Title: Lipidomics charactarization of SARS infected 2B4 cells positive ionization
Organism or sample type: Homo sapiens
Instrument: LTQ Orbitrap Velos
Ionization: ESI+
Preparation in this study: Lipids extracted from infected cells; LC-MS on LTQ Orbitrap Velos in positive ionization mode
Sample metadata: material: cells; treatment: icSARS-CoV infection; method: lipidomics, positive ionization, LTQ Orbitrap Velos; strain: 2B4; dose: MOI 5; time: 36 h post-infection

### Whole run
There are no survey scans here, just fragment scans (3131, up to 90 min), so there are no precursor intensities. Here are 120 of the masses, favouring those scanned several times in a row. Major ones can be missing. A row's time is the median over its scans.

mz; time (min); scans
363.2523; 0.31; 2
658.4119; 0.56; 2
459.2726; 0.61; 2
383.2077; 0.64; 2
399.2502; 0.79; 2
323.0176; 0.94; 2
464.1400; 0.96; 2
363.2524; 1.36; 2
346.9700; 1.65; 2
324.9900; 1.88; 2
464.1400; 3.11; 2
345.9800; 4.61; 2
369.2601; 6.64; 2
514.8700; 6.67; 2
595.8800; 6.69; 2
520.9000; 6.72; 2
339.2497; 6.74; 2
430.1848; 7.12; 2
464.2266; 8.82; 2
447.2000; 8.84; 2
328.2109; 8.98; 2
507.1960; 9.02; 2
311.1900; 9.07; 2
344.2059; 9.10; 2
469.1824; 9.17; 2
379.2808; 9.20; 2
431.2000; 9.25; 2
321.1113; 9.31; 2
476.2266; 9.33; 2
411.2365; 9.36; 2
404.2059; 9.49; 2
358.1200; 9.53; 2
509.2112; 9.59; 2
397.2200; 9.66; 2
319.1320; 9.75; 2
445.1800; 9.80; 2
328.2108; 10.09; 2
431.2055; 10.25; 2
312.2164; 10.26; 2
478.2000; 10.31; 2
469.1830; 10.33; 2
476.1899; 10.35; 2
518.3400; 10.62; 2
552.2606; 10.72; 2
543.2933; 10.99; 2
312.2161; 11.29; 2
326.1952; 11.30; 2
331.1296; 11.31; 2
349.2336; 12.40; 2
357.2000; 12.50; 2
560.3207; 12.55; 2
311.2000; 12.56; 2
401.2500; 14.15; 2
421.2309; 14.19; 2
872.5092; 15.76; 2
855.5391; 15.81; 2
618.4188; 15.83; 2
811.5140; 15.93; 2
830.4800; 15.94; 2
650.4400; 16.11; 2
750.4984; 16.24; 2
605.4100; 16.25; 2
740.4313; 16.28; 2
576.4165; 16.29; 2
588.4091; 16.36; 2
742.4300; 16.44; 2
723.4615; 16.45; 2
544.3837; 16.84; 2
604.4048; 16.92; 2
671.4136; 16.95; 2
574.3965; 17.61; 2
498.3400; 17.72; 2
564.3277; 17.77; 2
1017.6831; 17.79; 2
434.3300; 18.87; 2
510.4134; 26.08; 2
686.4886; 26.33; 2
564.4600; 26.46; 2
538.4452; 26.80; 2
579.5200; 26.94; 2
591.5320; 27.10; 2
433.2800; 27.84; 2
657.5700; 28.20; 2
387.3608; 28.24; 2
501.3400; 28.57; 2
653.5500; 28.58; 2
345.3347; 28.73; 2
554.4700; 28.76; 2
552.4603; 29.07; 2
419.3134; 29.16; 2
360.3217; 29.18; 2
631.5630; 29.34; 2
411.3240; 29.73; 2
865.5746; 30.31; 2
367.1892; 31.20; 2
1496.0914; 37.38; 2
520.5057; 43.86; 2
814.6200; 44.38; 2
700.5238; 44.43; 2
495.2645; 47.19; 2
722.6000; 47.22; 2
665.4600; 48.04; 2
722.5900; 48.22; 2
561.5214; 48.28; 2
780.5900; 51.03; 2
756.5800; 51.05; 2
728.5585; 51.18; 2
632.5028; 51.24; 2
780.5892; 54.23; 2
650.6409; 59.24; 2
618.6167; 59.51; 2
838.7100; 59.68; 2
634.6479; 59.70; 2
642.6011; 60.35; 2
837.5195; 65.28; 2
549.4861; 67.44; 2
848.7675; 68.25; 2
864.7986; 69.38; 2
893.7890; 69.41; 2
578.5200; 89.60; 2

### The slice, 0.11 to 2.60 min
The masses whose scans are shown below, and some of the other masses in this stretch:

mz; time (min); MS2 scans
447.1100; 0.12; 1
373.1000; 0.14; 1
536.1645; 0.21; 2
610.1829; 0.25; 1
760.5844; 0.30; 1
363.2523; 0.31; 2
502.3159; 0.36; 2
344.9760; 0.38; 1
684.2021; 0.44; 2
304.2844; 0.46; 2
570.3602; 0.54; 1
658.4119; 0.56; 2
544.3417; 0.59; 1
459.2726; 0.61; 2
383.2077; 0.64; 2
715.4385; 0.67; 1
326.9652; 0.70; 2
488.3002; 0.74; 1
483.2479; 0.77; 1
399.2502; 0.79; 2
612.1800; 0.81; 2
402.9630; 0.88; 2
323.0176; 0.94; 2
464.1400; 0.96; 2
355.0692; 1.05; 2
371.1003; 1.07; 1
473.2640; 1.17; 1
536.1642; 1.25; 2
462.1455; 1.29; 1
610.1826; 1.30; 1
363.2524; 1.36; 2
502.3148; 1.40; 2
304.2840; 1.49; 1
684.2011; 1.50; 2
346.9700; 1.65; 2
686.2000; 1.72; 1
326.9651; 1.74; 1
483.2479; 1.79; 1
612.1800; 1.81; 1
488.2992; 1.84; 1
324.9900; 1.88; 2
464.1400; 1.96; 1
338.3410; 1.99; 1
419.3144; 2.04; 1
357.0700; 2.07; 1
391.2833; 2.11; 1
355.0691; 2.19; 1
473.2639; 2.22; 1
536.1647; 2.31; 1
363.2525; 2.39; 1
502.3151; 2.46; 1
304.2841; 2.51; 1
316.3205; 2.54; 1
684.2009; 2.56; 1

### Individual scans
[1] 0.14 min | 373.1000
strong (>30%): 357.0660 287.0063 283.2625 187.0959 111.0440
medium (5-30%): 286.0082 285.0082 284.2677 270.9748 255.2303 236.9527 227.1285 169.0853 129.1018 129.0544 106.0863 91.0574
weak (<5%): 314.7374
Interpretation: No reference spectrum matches. No confident formula. By mass alone: 129.0544 C6H9O3+, 111.0440 C6H7O2+, 106.0863 C4H12NO2+.

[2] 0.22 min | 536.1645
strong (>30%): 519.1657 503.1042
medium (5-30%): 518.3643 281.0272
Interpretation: Likely siloxane background ion. This scan alone may not settle the call. (p = 0.93)

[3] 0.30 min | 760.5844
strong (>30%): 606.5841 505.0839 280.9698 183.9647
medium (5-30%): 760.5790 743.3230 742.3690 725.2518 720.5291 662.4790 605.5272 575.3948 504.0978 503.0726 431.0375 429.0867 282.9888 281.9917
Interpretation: Ion formula probably C42H83NO8P+. This scan alone may not settle the call.

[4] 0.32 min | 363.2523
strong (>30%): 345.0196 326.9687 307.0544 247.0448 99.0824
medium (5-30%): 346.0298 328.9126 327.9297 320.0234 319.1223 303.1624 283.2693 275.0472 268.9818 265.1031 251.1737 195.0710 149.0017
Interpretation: Ion formula probably C22H35O4+. This scan alone may not settle the call. Some main peaks are unassigned, so the spectrum may be mixed.

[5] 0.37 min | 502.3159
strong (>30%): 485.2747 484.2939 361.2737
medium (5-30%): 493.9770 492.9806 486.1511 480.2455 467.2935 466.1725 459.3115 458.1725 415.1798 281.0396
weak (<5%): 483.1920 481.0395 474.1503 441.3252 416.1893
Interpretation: Ion formula probably C29H44NO6+. This scan alone may not settle the call.

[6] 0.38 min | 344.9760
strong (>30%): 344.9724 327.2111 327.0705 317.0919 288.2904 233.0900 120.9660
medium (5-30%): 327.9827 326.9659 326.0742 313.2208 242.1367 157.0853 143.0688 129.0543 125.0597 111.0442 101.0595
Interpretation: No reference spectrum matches. No confident formula. Losses from the precursor: H2O to 326.9659. By mass alone: 125.0597 C7H9O2+, 111.0442 C6H7O2+.

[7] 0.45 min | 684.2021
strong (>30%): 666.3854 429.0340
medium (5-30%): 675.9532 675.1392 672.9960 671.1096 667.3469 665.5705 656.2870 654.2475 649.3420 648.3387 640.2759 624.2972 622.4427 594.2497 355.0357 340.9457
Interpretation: Likely siloxane background ion. This scan alone may not settle the call. (p = 0.93)

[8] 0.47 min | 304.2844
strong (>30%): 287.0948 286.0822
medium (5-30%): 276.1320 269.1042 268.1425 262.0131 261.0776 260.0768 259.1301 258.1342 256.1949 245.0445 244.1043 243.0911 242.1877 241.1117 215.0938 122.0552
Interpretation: Ion formula probably C17H38NO3+. This scan alone may not settle the call. Some main peaks are unassigned, so the spectrum may be mixed.

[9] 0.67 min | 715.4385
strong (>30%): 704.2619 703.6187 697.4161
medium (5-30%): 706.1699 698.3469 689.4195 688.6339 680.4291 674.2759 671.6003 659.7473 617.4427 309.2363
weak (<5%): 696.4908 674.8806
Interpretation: Ion formula probably C41H63O10+. Some main peaks are unassigned, so the spectrum may be mixed.

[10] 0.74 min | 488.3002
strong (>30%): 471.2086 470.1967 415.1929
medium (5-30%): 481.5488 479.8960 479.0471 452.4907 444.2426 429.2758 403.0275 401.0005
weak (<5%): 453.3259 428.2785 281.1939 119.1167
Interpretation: Ion formula probably C28H42NO6+. This scan alone may not settle the call. Some main peaks are unassigned, so the spectrum may be mixed.

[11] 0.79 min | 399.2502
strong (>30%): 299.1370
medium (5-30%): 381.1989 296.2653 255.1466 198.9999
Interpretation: The ion is C18H40O7P+. This scan alone may not settle the call. Some main peaks are unassigned, so the spectrum may be mixed.

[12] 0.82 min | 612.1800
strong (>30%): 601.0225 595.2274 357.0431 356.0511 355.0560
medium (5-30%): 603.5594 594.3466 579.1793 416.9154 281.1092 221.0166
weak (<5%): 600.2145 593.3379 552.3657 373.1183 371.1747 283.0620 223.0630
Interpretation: Likely siloxane background ion. This scan alone may not settle the call. (p = 0.87)

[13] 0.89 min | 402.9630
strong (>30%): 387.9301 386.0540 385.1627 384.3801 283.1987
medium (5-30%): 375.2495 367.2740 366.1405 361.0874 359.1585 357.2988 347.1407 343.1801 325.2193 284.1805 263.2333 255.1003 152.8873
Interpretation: Likely inorganic or metal-containing ion. This scan alone may not settle the call. (p = 0.69)

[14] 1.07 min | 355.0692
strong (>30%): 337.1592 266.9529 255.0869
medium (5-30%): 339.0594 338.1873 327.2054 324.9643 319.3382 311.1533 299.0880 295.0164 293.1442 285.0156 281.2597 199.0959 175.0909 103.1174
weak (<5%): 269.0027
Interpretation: Likely siloxane background ion. This scan alone may not settle the call. (p = 0.93)

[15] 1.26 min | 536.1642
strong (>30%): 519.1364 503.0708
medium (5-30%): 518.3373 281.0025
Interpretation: Likely siloxane background ion. This scan alone may not settle the call. (p = 0.93)

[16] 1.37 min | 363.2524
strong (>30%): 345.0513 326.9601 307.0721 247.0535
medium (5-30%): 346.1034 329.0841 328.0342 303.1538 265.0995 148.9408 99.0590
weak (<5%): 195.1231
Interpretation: Ion formula probably C22H35O4+. This scan alone may not settle the call. Some main peaks are unassigned, so the spectrum may be mixed.

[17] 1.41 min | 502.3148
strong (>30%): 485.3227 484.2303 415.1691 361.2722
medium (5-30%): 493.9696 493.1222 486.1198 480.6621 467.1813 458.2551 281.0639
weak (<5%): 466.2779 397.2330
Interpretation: Ion formula probably C29H44NO6+. This scan alone may not settle the call. Some main peaks are unassigned, so the spectrum may be mixed.

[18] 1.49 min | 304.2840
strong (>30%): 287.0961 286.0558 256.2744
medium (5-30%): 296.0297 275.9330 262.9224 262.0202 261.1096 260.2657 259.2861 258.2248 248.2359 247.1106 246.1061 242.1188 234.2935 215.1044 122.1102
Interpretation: The ion is C17H38NO3+. This scan alone may not settle the call. Some main peaks are unassigned, so the spectrum may be mixed.

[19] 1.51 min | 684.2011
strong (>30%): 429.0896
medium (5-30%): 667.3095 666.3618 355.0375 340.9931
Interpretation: Likely siloxane background ion. This scan alone may not settle the call. (p = 0.93)

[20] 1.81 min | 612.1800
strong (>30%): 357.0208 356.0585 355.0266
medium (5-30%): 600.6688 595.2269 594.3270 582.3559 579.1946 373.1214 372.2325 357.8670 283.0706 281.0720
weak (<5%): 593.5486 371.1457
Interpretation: Likely siloxane background ion. This scan alone may not settle the call. (p = 0.93)

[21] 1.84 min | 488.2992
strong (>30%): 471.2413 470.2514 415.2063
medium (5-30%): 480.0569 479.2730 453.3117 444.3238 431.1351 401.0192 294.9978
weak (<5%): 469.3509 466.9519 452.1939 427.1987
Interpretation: Ion formula probably C28H42NO6+. This scan alone may not settle the call. Some main peaks are unassigned, so the spectrum may be mixed.

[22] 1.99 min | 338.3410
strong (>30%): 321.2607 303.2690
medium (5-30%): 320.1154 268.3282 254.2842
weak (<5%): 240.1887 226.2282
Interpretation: The ion is C22H44NO+. This scan alone may not settle the call. Some main peaks are unassigned, so the spectrum may be mixed.

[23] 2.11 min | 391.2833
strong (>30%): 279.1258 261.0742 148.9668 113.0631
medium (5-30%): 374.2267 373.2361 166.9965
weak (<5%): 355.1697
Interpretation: Ion formula probably C24H39O4+. This scan alone may not settle the call. Some main peaks are unassigned, so the spectrum may be mixed.

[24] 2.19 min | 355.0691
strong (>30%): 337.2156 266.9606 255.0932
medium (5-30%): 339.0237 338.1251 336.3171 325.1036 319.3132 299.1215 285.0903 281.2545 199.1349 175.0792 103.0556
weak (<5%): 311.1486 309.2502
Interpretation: Likely siloxane background ion. This scan alone may not settle the call. (p = 0.93)

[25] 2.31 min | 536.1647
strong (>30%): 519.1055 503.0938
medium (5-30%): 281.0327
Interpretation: Likely siloxane background ion. This scan alone may not settle the call. (p = 0.92)

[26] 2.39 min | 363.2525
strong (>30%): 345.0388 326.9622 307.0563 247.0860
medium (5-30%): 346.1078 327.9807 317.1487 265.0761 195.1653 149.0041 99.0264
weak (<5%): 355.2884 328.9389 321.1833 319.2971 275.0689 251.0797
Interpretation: Ion formula probably C22H35O4+. This scan alone may not settle the call. Some main peaks are unassigned, so the spectrum may be mixed.

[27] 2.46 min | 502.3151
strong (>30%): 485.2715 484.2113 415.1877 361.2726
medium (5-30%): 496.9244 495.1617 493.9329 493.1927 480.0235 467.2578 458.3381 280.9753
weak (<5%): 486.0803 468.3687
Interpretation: Ion formula probably C29H44NO6+. This scan alone may not settle the call. Some main peaks are unassigned, so the spectrum may be mixed.

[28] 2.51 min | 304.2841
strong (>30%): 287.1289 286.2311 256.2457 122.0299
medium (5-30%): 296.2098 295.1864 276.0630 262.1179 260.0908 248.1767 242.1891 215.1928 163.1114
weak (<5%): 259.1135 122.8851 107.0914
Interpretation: The ion is C17H38NO3+. This scan alone may not settle the call. Some main peaks are unassigned, so the spectrum may be mixed.

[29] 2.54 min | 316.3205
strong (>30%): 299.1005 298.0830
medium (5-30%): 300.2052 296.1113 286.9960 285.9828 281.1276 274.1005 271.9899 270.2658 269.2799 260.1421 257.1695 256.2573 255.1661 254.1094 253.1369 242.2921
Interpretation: Ion formula probably C19H42NO2+. Some main peaks are unassigned, so the spectrum may be mixed.

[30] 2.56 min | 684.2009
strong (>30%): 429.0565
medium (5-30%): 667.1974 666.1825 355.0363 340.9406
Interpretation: Likely siloxane background ion. This scan alone may not settle the call. (p = 0.93)

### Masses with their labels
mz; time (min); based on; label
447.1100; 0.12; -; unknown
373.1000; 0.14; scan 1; unknown
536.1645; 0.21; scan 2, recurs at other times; probably a siloxane background ion (perhaps background, or a peak's tail)
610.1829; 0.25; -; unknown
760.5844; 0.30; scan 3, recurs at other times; tentatively C42H83NO8P+ (perhaps background, or a peak's tail)
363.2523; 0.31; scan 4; tentatively C22H35O4+ (the spectrum may be mixed)
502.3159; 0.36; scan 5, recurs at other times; tentatively C29H44NO6+ (perhaps background, or a peak's tail)
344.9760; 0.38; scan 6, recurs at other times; unknown (perhaps background, or a peak's tail)
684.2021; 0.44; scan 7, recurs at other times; probably a siloxane background ion (perhaps background, or a peak's tail)
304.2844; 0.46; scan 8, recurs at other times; tentatively C17H38NO3+ (the spectrum may be mixed) (perhaps background, or a peak's tail)
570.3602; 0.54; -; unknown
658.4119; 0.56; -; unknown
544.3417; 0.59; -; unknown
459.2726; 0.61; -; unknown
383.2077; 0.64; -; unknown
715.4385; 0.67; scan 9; tentatively C41H63O10+ (the spectrum may be mixed)
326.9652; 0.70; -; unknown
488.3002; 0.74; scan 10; tentatively C28H42NO6+ (the spectrum may be mixed)
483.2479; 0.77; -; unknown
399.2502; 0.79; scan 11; probably C18H40O7P+ (the spectrum may be mixed)
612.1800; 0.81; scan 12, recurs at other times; probably a siloxane background ion (perhaps background, or a peak's tail)
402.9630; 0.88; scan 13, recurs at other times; probably an inorganic or metal-containing ion (perhaps background, or a peak's tail)
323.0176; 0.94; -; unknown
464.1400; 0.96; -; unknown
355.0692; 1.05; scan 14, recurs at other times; probably a siloxane background ion (perhaps background, or a peak's tail)
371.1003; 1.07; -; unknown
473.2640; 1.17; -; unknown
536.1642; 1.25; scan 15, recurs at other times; probably a siloxane background ion (perhaps background, or a peak's tail)
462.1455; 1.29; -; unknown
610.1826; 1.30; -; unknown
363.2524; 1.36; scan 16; tentatively C22H35O4+ (the spectrum may be mixed)
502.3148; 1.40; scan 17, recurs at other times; tentatively C29H44NO6+ (the spectrum may be mixed) (perhaps background, or a peak's tail)
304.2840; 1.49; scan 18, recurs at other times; probably C17H38NO3+ (the spectrum may be mixed) (perhaps background, or a peak's tail)
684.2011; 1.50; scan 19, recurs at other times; probably a siloxane background ion (perhaps background, or a peak's tail)
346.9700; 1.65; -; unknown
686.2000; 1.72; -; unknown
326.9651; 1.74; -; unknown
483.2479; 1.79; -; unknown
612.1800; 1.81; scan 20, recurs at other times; probably a siloxane background ion (perhaps background, or a peak's tail)
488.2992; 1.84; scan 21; tentatively C28H42NO6+ (the spectrum may be mixed)
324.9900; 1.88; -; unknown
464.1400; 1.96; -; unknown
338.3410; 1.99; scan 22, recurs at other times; probably C22H44NO+ (the spectrum may be mixed) (perhaps background, or a peak's tail)
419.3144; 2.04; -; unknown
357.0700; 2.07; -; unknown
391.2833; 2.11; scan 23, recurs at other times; tentatively C24H39O4+ (the spectrum may be mixed) (perhaps background, or a peak's tail)
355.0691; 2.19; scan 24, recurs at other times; probably a siloxane background ion (perhaps background, or a peak's tail)
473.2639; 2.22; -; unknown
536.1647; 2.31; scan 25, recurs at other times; probably a siloxane background ion (perhaps background, or a peak's tail)
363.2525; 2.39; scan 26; tentatively C22H35O4+ (the spectrum may be mixed)
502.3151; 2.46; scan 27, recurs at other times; tentatively C29H44NO6+ (the spectrum may be mixed) (perhaps background, or a peak's tail)
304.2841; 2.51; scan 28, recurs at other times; probably C17H38NO3+ (the spectrum may be mixed) (perhaps background, or a peak's tail)
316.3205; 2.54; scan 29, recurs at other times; tentatively C19H42NO2+ (the spectrum may be mixed) (perhaps background, or a peak's tail)
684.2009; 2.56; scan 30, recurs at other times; probably a siloxane background ion (perhaps background, or a peak's tail)